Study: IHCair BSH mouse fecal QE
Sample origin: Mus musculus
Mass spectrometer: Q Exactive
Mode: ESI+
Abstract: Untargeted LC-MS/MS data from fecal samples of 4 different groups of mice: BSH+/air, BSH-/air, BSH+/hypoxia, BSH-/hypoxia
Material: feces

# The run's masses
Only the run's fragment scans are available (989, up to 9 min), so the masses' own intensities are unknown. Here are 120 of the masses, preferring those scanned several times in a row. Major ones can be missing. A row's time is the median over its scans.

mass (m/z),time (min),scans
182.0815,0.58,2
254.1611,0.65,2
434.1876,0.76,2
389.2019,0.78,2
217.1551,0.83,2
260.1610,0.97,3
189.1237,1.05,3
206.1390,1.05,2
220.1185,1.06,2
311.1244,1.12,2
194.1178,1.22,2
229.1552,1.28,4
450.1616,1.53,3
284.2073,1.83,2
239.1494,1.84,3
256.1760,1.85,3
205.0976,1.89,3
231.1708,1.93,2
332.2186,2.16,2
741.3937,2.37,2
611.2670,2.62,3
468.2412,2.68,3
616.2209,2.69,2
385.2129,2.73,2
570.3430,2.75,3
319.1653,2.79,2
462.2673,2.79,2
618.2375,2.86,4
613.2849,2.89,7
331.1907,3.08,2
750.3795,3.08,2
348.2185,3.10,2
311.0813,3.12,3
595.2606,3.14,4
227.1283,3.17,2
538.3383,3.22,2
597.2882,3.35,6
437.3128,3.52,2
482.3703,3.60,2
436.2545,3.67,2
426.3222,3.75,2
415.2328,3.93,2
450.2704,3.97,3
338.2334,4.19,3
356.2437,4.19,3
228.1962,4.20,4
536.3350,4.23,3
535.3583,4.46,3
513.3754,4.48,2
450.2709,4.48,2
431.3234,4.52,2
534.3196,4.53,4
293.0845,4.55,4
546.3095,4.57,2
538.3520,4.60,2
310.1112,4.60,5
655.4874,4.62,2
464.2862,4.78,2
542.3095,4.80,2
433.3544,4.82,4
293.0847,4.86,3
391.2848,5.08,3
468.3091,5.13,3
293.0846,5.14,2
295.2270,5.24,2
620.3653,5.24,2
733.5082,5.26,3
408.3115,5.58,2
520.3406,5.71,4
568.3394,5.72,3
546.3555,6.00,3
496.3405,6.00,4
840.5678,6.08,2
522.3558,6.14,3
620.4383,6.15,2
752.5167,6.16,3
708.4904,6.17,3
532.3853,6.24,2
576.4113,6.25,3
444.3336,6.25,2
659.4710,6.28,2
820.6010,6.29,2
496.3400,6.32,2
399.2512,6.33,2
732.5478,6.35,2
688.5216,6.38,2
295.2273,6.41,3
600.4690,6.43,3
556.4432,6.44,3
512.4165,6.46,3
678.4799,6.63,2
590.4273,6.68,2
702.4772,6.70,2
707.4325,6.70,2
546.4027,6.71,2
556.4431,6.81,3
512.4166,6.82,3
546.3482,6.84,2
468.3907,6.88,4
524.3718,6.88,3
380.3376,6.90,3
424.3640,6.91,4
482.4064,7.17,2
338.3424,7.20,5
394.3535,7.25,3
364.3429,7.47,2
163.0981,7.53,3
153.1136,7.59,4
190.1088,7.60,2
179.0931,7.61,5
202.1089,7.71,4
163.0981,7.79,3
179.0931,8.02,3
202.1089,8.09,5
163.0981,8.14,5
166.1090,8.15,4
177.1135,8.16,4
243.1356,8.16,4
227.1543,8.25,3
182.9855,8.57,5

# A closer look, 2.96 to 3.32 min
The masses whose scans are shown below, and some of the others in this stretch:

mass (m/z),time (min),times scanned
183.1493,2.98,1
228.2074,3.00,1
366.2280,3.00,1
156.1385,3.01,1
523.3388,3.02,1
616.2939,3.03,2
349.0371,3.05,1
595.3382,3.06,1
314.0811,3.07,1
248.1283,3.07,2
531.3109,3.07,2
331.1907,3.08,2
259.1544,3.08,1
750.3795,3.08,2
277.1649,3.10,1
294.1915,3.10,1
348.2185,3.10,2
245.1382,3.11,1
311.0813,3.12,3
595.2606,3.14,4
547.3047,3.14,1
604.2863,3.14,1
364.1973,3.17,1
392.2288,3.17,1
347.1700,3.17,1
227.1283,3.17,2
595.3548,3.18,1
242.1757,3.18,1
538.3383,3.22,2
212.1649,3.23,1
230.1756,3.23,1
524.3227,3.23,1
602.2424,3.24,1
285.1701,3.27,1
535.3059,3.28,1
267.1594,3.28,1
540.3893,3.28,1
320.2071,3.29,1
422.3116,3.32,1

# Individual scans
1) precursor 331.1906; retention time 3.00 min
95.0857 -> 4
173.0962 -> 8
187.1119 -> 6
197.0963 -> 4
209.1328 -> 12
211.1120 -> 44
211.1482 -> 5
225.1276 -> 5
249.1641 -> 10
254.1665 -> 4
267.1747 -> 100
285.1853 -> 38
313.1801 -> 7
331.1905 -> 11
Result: The ion is C20H27O4+. Likely class: Prenol lipids.
Assigned peaks:
m/z 95.0857 C7H11+
m/z 173.0962 C12H13O+
m/z 187.1119 C13H15O+
m/z 197.0963 C14H13O+
m/z 209.1328 C16H17+
m/z 211.1120 C15H15O+
m/z 211.1482 C16H19+
m/z 225.1276 C16H17O+
m/z 249.1641 C19H21+
m/z 267.1747 C19H23O+
m/z 285.1853 C19H25O2+
m/z 313.1801 C20H25O3+
m/z 331.1905 precursor

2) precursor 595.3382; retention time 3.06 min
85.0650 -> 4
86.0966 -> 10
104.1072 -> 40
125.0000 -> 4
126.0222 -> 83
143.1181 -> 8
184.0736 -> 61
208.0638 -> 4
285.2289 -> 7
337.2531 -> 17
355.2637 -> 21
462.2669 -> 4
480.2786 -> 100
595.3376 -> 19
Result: By mass alone: 143.1181 C7H15N2O+, 104.1072 C5H14NO+, 86.0966 C5H12N+. Possible markers: 104.1072 (choline). No confident formula. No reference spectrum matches.

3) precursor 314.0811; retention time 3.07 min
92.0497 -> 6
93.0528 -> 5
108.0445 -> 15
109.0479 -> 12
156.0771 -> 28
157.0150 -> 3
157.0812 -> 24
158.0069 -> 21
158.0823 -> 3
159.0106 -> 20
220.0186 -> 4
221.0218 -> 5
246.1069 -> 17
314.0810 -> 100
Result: By mass alone: 156.0771 C6H10N3O2+, 108.0445 C6H6NO+, 92.0497 C6H6N+. No confident formula. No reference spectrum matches.

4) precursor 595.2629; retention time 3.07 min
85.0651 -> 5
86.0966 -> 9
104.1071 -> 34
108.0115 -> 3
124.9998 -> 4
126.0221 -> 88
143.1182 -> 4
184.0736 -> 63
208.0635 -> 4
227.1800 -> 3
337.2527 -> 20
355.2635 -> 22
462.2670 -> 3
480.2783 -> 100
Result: By mass alone: 104.1071 C5H14NO+, 86.0966 C5H12N+. Possible markers: 104.1071 (choline). No confident formula. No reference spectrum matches.

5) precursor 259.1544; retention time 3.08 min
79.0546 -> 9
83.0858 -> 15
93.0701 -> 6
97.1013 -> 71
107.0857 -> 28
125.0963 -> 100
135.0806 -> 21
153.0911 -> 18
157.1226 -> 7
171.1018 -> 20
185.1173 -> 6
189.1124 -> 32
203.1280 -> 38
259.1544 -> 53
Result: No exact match. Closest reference: Diethyl 2-methyl-3-oxosuccinate, CCOC(=O)C(=O)C(C)C(=O)OCC ([M+H]+ 203.0914), shifted by +56.0626 (+C4H8). Formula C13H22O5, [M+H]+. The scaffold is a hypothesis.
Assigned peaks:
m/z 79.0546 C6H7+
m/z 83.0858 C6H11+
m/z 93.0701 C7H9+
m/z 97.1013 C7H13+
m/z 107.0857 C8H11+
m/z 125.0963 C8H13O+
m/z 135.0806 C9H11O+
m/z 153.0911 C9H13O2+
m/z 157.1226 C9H17O2+
m/z 185.1173 C10H17O3+
m/z 203.1280 C10H19O4+
m/z 259.1544 precursor

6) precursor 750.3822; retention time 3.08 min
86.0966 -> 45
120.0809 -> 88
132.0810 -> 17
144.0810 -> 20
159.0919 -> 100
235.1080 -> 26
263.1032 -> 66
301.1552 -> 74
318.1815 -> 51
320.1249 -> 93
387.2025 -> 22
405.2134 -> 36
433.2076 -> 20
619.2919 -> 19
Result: Ion C38H52N7O9+, likely [M+H]+ of C38H51N7O9; structure open. Likely class: Polypeptides.
Assigned peaks:
m/z 86.0966 C5H12N+
m/z 120.0809 C8H10N+
m/z 132.0810 C9H10N+
m/z 144.0810 C10H10N+
m/z 159.0919 C10H11N2+
m/z 235.1080 C12H15N2O3+
m/z 263.1032 C13H15N2O4+
m/z 301.1552 C17H21N2O3+
m/z 318.1815 C17H24N3O3+

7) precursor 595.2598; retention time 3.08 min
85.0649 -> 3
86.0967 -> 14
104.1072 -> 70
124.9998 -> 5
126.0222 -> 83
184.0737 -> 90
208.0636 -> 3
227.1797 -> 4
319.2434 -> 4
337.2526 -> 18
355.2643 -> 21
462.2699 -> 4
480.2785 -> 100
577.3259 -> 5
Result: By mass alone: 104.1072 C5H14NO+, 86.0967 C5H12N+. Possible markers: 104.1072 (choline). No confident formula. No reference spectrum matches.

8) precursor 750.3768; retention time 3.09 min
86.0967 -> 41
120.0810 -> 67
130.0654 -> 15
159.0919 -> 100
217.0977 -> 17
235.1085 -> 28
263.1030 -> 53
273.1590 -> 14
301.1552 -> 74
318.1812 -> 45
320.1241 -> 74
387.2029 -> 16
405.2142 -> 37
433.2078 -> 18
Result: By mass alone: 159.0919 C10H11N2+, 130.0654 C9H8N+, 120.0810 C8H10N+, 86.0967 C5H12N+. Possible markers: 159.0919 (tryptophan immonium), 130.0654 (indole methylene), 120.0810 (phenylalanine immonium). No confident formula. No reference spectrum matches.

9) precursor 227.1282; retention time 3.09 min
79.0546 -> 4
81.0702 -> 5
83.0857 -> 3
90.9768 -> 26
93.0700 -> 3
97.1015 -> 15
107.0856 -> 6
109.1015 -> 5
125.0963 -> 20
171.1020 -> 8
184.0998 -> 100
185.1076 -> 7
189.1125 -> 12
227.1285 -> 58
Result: Ion formula probably C12H19O4+. Much of the strong signal is not assigned to this ion.

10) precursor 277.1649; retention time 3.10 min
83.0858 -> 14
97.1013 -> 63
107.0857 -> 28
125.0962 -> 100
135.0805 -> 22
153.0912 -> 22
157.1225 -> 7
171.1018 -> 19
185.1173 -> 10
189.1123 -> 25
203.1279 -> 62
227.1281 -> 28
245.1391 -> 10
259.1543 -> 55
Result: Ion C13H25O6+, likely [M+H]+ of C13H24O6; structure open.
Assigned peaks:
m/z 83.0858 C6H11+
m/z 97.1013 C7H13+
m/z 107.0857 C8H11+
m/z 125.0962 C8H13O+
m/z 135.0805 C9H11O+
m/z 157.1225 C9H17O2+
m/z 171.1018 C9H15O3+
m/z 185.1173 C10H17O3+
m/z 189.1123 C9H17O4+
m/z 203.1279 C10H19O4+
m/z 227.1281 C12H19O4+
m/z 245.1391 C12H21O5+
m/z 259.1543 C13H23O5+
Structure candidates for C13H24O6 [M+H]+, most likely first:
9-O-(2,3-dihydroxypropyl) 1-O-methyl nonanedioate, COC(=O)CCCCCCCC(=O)OCC(O)CO (in silico), p=14%
other, p=86%

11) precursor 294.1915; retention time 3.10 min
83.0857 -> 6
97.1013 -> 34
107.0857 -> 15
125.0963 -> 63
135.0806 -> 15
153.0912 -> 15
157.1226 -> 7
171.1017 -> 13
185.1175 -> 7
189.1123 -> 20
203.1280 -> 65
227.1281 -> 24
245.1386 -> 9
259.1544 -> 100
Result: Elutes with scan 10, and the two masses fit one molecule, C13H24O6, as [M+H]+ there and [M+NH4]+ here. So this ion is probably C13H28NO6+.
Assigned peaks:
m/z 83.0857 C6H11+
m/z 97.1013 C7H13+
m/z 107.0857 C8H11+
m/z 125.0963 C8H13O+
m/z 135.0806 C9H11O+
m/z 153.0912 C9H13O2+
m/z 157.1226 C9H17O2+
m/z 185.1175 C10H17O3+
m/z 189.1123 C9H17O4+
m/z 203.1280 C10H19O4+
m/z 227.1281 C12H19O4+
m/z 245.1386 C12H21O5+
m/z 259.1544 C13H23O5+
Structure candidates for C13H24O6 [M+NH4]+, most likely first:
9-O-(2,3-dihydroxypropyl) 1-O-methyl nonanedioate, COC(=O)CCCCCCCC(=O)OCC(O)CO (in silico), p=9%
COC(=O)CCCCCCCC(=O)OC(CO)CO (in silico), p=3%
other, p=88%

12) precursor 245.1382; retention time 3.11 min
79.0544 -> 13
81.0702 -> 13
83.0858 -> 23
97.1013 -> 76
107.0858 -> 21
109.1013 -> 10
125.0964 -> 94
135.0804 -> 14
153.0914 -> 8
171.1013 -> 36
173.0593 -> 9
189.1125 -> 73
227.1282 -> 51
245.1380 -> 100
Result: The ion is C12H21O5+.
Assigned peaks:
m/z 79.0544 C6H7+
m/z 81.0702 C6H9+
m/z 83.0858 C6H11+
m/z 97.1013 C7H13+
m/z 107.0858 C8H11+
m/z 109.1013 C8H13+
m/z 125.0964 C8H13O+
m/z 135.0804 C9H11O+
m/z 153.0914 C9H13O2+
m/z 171.1013 C9H15O3+
m/z 189.1125 C9H17O4+
m/z 227.1282 C12H19O4+
m/z 245.1380 precursor

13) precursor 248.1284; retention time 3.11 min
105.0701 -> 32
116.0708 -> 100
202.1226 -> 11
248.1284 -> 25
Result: [M+H]+ of C14H17NO3; best candidate, uncertain: 1-(3-phenylpropanoyl)pyrrolidine-2-carboxylic acid, O=C(O)C1CCCN1C(=O)CCc1ccccc1. Likely class: Carboxylic acids and derivatives.
Assigned peaks:
m/z 105.0701 C8H9+
m/z 116.0708 C5H10NO2+
m/z 202.1226 C13H16NO+
m/z 248.1284 precursor
Structure candidates for C14H17NO3 [M+H]+, most likely first:
1-(3-phenylpropanoyl)pyrrolidine-2-carboxylic acid, O=C(O)C1CCCN1C(=O)CCc1ccccc1, p=59%
other, p=41%

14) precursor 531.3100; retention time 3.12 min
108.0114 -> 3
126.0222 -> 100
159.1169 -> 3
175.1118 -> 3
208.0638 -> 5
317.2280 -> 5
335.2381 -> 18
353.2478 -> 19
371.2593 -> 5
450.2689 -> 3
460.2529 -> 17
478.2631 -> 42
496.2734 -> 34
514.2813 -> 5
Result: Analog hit: a known compound | CC(CCC(=O)O)C1CCC2C3C(O)CC4CC(NCCS(=O)(=O)O)CCC4(C)C3CCC12C | [M+NH4]+ | delta +13.9793 | +O -H2. Likely C26H43NO7S, observed as [M+NH4]+. The formula is firmer than the structure.
Assigned peaks:
m/z 108.0114 C2H6NO2S+
m/z 126.0222 C2H8NO3S+
m/z 159.1169 C12H15+
m/z 175.1118 C12H15O+
m/z 371.2593 C24H35O3+
m/z 460.2529 C26H38NO4S+
m/z 478.2631 C26H40NO5S+
m/z 496.2734 C26H42NO6S+

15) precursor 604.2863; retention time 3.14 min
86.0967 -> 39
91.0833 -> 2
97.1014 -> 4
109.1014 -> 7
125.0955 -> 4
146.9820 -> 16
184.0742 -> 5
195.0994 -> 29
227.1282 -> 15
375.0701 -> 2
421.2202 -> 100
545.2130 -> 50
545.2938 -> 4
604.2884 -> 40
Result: Neutral losses: C3H9N to 545.2130. By mass alone: 109.1014 C8H13+, 86.0967 C5H12N+. Ranked ion formulas (unconfirmed): C26H48NNaO11P+, score 0.23. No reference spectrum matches.

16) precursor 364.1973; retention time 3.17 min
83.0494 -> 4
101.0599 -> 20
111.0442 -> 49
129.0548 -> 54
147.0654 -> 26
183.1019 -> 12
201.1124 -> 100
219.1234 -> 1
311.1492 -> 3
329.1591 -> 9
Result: [M+NH4]+ of C16H26O8; best candidate, uncertain: 6-[4-(5-carboxypentanoyloxy)butoxy]-6-oxohexanoic acid, O=C(O)CCCCC(=O)OCCCCOC(=O)CCCCC(=O)O. Likely class: Carboxylic acids and derivatives.
Assigned peaks:
m/z 83.0494 C5H7O+
m/z 101.0599 C5H9O2+
m/z 111.0442 C6H7O2+
m/z 129.0548 C6H9O3+
m/z 147.0654 C6H11O4+
m/z 183.1019 C10H15O3+
m/z 201.1124 C10H17O4+
m/z 329.1591 C16H25O7+
Structure candidates for C16H26O8 [M+NH4]+, most likely first:
6-[4-(5-carboxypentanoyloxy)butoxy]-6-oxohexanoic acid, O=C(O)CCCCC(=O)OCCCCOC(=O)CCCCC(=O)O, p=63%
6-[3-(5-carboxypentanoyloxy)butoxy]-6-oxohexanoic acid, CC(CCOC(=O)CCCCC(=O)O)OC(=O)CCCCC(=O)O, p=15%
other, p=22%

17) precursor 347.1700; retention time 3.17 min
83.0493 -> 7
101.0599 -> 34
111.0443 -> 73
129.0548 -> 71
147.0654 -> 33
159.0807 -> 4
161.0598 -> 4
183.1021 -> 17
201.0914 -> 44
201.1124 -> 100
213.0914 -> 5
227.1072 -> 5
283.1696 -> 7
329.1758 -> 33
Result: Elutes with scan 16, and the two masses fit one molecule, C16H26O8, as [M+NH4]+ there and [M+H]+ here. That would make the ion C16H27O8+.
Assigned peaks:
m/z 83.0493 C5H7O+
m/z 101.0599 C5H9O2+
m/z 111.0443 C6H7O2+
m/z 129.0548 C6H9O3+
m/z 147.0654 C6H11O4+
m/z 159.0807 C11H11O+
m/z 161.0598 C10H9O2+
m/z 183.1021 C10H15O3+
m/z 201.0914 C13H13O2+
m/z 201.1124 C10H17O4+
m/z 213.0914 C14H13O2+
m/z 227.1072 C15H15O2+
Structure candidates for C16H26O8 [M+H]+, most likely first:
6-[4-(5-carboxypentanoyloxy)butoxy]-6-oxohexanoic acid, O=C(O)CCCCC(=O)OCCCCOC(=O)CCCCC(=O)O, p=46%
6-[3-(5-carboxypentanoyloxy)butoxy]-6-oxohexanoic acid, CC(CCOC(=O)CCCCC(=O)O)OC(=O)CCCCC(=O)O, p=15%
CC(COC(=O)CCCCC(=O)O)COC(=O)CCCCC(=O)O, p=5%
other, p=34%

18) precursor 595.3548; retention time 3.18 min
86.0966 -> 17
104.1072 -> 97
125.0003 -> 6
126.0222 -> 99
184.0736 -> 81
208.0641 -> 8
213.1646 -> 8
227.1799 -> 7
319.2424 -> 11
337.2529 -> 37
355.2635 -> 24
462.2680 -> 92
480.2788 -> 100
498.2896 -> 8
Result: By mass alone: 104.1072 C5H14NO+, 86.0966 C5H12N+. Possible markers: 104.1072 (choline). No confident formula. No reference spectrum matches.

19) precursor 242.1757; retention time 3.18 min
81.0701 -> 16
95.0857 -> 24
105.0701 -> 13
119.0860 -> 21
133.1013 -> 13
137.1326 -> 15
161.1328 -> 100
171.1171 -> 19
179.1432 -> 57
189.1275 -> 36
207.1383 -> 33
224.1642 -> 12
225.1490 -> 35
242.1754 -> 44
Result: The ion is C13H24NO3+.
Assigned peaks:
m/z 81.0701 C6H9+
m/z 95.0857 C7H11+
m/z 105.0701 C8H9+
m/z 119.0860 C9H11+
m/z 133.1013 C10H13+
m/z 137.1326 C10H17+
m/z 161.1328 C12H17+
m/z 171.1171 C13H15+
m/z 179.1432 C12H19O+
m/z 189.1275 C13H17O+
m/z 207.1383 C13H19O2+
m/z 224.1642 C13H22NO2+
m/z 225.1490 C13H21O3+
m/z 242.1754 precursor

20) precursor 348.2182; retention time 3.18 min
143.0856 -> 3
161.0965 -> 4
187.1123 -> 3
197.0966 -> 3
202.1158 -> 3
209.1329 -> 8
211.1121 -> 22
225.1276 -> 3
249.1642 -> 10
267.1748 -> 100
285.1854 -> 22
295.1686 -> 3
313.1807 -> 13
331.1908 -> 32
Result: Ion C20H30NO4+, likely [M+NH4]+ of C20H26O4; structure open.
Assigned peaks:
m/z 249.1642 C19H21+
m/z 267.1748 C19H23O+
m/z 285.1854 C19H25O2+
m/z 313.1807 C20H25O3+
m/z 331.1908 C20H27O4+
Structure candidates for C20H26O4 [M+NH4]+, most likely first:
C=C(CO)c1ccc2c(c1)C(O)CC1C(C)(C(=O)O)CCCC21C, p=7%
15-Hydroxy-7-oxodehydroabietic acid, CC(C)(O)c1ccc2c(c1)C(=O)CC1C(C)(C(=O)O)CCCC21C, p=3%
other, p=90%

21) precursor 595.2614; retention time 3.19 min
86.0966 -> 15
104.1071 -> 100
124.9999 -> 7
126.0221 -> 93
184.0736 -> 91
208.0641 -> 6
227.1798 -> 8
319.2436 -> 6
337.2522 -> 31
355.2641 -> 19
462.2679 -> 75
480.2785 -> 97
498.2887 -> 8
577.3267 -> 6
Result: By mass alone: 104.1071 C5H14NO+, 86.0966 C5H12N+. Possible markers: 104.1071 (choline). No confident formula. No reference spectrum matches.

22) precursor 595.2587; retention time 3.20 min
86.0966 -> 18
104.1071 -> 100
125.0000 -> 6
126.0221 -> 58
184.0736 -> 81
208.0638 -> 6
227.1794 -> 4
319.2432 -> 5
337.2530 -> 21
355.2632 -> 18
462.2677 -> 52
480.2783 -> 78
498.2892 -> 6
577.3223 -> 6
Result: By mass alone: 104.1071 C5H14NO+, 86.0966 C5H12N+. Possible markers: 104.1071 (choline). No confident formula. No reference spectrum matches.

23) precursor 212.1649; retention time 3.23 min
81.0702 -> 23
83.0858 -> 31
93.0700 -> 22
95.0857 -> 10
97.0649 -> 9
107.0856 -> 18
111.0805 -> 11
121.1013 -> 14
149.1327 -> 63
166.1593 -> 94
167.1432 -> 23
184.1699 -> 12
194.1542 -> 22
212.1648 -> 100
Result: The ion is C12H22NO2+.
Assigned peaks:
m/z 81.0702 C6H9+
m/z 83.0858 C6H11+
m/z 93.0700 C7H9+
m/z 95.0857 C7H11+
m/z 97.0649 C6H9O+
m/z 107.0856 C8H11+
m/z 111.0805 C7H11O+
m/z 121.1013 C9H13+
m/z 149.1327 C11H17+
m/z 166.1593 C11H20N+
m/z 167.1432 C11H19O+
m/z 184.1699 C11H22NO+
m/z 194.1542 C12H20NO+
m/z 212.1648 precursor

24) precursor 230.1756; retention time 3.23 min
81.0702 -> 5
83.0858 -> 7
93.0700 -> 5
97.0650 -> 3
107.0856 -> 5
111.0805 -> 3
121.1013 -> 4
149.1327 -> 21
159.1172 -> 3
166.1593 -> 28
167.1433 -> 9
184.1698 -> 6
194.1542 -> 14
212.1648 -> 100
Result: Ion C12H24NO3+, likely [M+H]+ of C12H23NO3; structure open. Likely class: Fatty Acyls.
Assigned peaks:
m/z 81.0702 C6H9+
m/z 83.0858 C6H11+
m/z 93.0700 C7H9+
m/z 107.0856 C8H11+
m/z 149.1327 C11H17+
m/z 166.1593 C11H20N+
m/z 167.1433 C11H19O+
m/z 184.1698 C11H22NO+
m/z 194.1542 C12H20NO+
m/z 212.1648 C12H22NO2+
Structure candidates for C12H23NO3 [M+H]+, most likely first:
12-amino-12-oxododecanoic acid, NC(=O)CCCCCCCCCCC(=O)O (in silico), p=21%
other, p=79%

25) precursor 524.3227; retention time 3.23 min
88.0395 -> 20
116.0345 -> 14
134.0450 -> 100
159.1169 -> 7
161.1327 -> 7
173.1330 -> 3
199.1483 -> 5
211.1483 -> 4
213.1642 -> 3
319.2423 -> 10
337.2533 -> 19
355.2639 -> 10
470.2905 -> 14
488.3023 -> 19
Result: Ion C28H46NO8+, likely [M+H]+ of C28H45NO8; structure open. Likely class: Steroids and steroid derivatives.
Assigned peaks:
m/z 88.0395 C3H6NO2+
m/z 116.0345 C4H6NO3+
m/z 134.0450 C4H8NO4+
m/z 159.1169 C12H15+
m/z 161.1327 C12H17+
m/z 199.1483 C15H19+
m/z 355.2639 C24H35O2+
m/z 470.2905 C28H40NO5+
m/z 488.3023 C28H42NO6+

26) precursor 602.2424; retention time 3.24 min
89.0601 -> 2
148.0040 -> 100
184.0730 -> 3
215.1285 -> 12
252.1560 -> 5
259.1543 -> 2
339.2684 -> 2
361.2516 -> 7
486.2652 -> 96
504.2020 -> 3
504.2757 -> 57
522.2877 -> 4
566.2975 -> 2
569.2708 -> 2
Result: Level 3: C26H45NO9S2 | [M+Na]+ | CC(CCC(=O)NCCS(=O)(=O)O)C1CCC2C3CCC4CC(OS(=O)(=O)O)CCC4(C)C3CC(O)C12C or isomer The isomer CC(CCC(=O)NCCS(=O)(=O)O)C1CCC2C3C(O)CC4CC(OS(=O)(=O)O)CCC4(C)C3CCC12C fits about as well.
Assigned peaks:
m/z 486.2652 C25H42O7S+•
m/z 504.2757 C26H43NNaO5S+

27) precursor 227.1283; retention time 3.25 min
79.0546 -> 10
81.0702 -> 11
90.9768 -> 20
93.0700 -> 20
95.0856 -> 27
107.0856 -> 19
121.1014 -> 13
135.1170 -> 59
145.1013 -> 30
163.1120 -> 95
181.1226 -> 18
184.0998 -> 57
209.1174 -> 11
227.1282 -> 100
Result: The ion is C12H19O4+.
Assigned peaks:
m/z 79.0546 C6H7+
m/z 81.0702 C6H9+
m/z 93.0700 C7H9+
m/z 95.0856 C7H11+
m/z 107.0856 C8H11+
m/z 121.1014 C9H13+
m/z 135.1170 C10H15+
m/z 145.1013 C11H13+
m/z 163.1120 C11H15O+
m/z 181.1226 C11H17O2+
m/z 209.1174 C12H17O3+
m/z 227.1282 precursor

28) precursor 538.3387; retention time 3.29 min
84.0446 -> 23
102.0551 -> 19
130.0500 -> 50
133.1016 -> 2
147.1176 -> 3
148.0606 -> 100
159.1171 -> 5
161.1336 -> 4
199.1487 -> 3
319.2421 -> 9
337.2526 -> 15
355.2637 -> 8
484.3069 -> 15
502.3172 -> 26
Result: Ion C29H48NO8+, likely [M+H]+ of C29H47NO8; structure open. Likely class: Steroids and steroid derivatives.
Assigned peaks:
m/z 84.0446 C4H6NO+
m/z 102.0551 C4H8NO2+
m/z 130.0500 C5H8NO3+
m/z 148.0606 C5H10NO4+
m/z 159.1171 C12H15+
m/z 355.2637 C24H35O2+
m/z 484.3069 C29H42NO5+
m/z 502.3172 C29H44NO6+

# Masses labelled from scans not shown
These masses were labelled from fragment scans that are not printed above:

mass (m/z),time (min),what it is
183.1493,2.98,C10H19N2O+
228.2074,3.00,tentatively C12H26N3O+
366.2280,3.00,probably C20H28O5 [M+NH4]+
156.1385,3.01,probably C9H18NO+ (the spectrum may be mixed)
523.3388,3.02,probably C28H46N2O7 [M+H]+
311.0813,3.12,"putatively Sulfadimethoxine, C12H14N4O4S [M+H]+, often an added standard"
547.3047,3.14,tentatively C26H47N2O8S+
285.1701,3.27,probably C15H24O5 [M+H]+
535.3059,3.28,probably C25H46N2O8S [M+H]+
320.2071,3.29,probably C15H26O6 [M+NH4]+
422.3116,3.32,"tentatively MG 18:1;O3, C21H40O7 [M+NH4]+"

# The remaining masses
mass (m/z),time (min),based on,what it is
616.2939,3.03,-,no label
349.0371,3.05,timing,"probably [M+K]+ of the molecule that gives 311.0813 (putatively Sulfadimethoxine), often an added standard"
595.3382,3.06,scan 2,no label
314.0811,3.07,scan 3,no label
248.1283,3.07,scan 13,"tentatively 1-(3-phenylpropanoyl)pyrrolidine-2-carboxylic acid, C14H17NO3 [M+H]+"
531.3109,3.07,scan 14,probably C26H43NO7S [M+NH4]+
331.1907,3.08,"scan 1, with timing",probably [M+H]+ of the molecule that gives 348.2185 (C20H26O4)
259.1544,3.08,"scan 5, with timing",probably [M+H-H2O]+ of the molecule that gives 277.1649 (C13H24O6)
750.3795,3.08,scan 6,probably C38H51N7O9 [M+H]+
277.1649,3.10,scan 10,probably C13H24O6 [M+H]+
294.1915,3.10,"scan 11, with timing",probably [M+NH4]+ of the molecule that gives 277.1649 (C13H24O6)
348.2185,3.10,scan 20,probably C20H26O4 [M+NH4]+
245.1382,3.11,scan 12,C12H21O5+
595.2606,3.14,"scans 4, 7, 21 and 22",no label
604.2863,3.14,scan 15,no label
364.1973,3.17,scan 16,"tentatively 6-[4-(5-carboxypentanoyloxy)butoxy]-6-oxohexanoic acid, C16H26O8 [M+NH4]+, usually a lab contaminant"
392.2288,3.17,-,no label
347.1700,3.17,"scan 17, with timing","probably [M+H]+ of the molecule that gives 364.1973 (C16H26O8), usually a lab contaminant"
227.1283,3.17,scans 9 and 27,tentatively C12H19O4+ (the spectrum may be mixed)
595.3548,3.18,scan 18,no label
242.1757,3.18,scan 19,C13H24NO3+
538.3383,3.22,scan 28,probably C29H47NO8 [M+H]+
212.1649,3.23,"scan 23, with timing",probably [M+H-H2O]+ of the molecule that gives 230.1756 (C12H23NO3)
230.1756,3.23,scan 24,probably C12H23NO3 [M+H]+
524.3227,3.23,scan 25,probably C28H45NO8 [M+H]+
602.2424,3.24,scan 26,"tentatively CC(CCC(=O)NCCS(=O)(=O)O)C1CCC2C3CCC4CC(OS(=O)(=O)O)CCC4(C)C3CC(O)C12C or an isomer, C26H45NO9S2 [M+Na]+"
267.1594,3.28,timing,probably [M+H-H2O]+ of the molecule that gives 285.1701 (C15H24O5)
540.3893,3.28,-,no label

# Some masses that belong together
- At 3.10 min, 3 masses probably come from one molecule, C13H24O6: 277.1649 [M+H]+, 294.1915 [M+NH4]+ and 259.1544 [M+H-H2O]+.
- At 3.10 min, 2 masses probably come from one molecule, C20H26O4: 348.2185 [M+NH4]+ and 331.1907 [M+H]+.
- At 3.12 min, 2 masses probably come from one molecule, putatively Sulfadimethoxine (C12H14N4O4S), often an added standard: 311.0813 [M+H]+ and 349.0371 [M+K]+.
- At 3.17 min, 2 masses probably come from one molecule, tentatively 6-[4-(5-carboxypentanoyloxy)butoxy]-6-oxohexanoic acid (C16H26O8), usually a lab contaminant: 364.1973 [M+NH4]+ and 347.1700 [M+H]+.
- At 3.23 min, 2 masses probably come from one molecule, C12H23NO3: 230.1756 [M+H]+ and 212.1649 [M+H-H2O]+.
- At 3.27 min, 2 masses probably come from one molecule, C15H24O5: 285.1701 [M+H]+ and 267.1594 [M+H-H2O]+.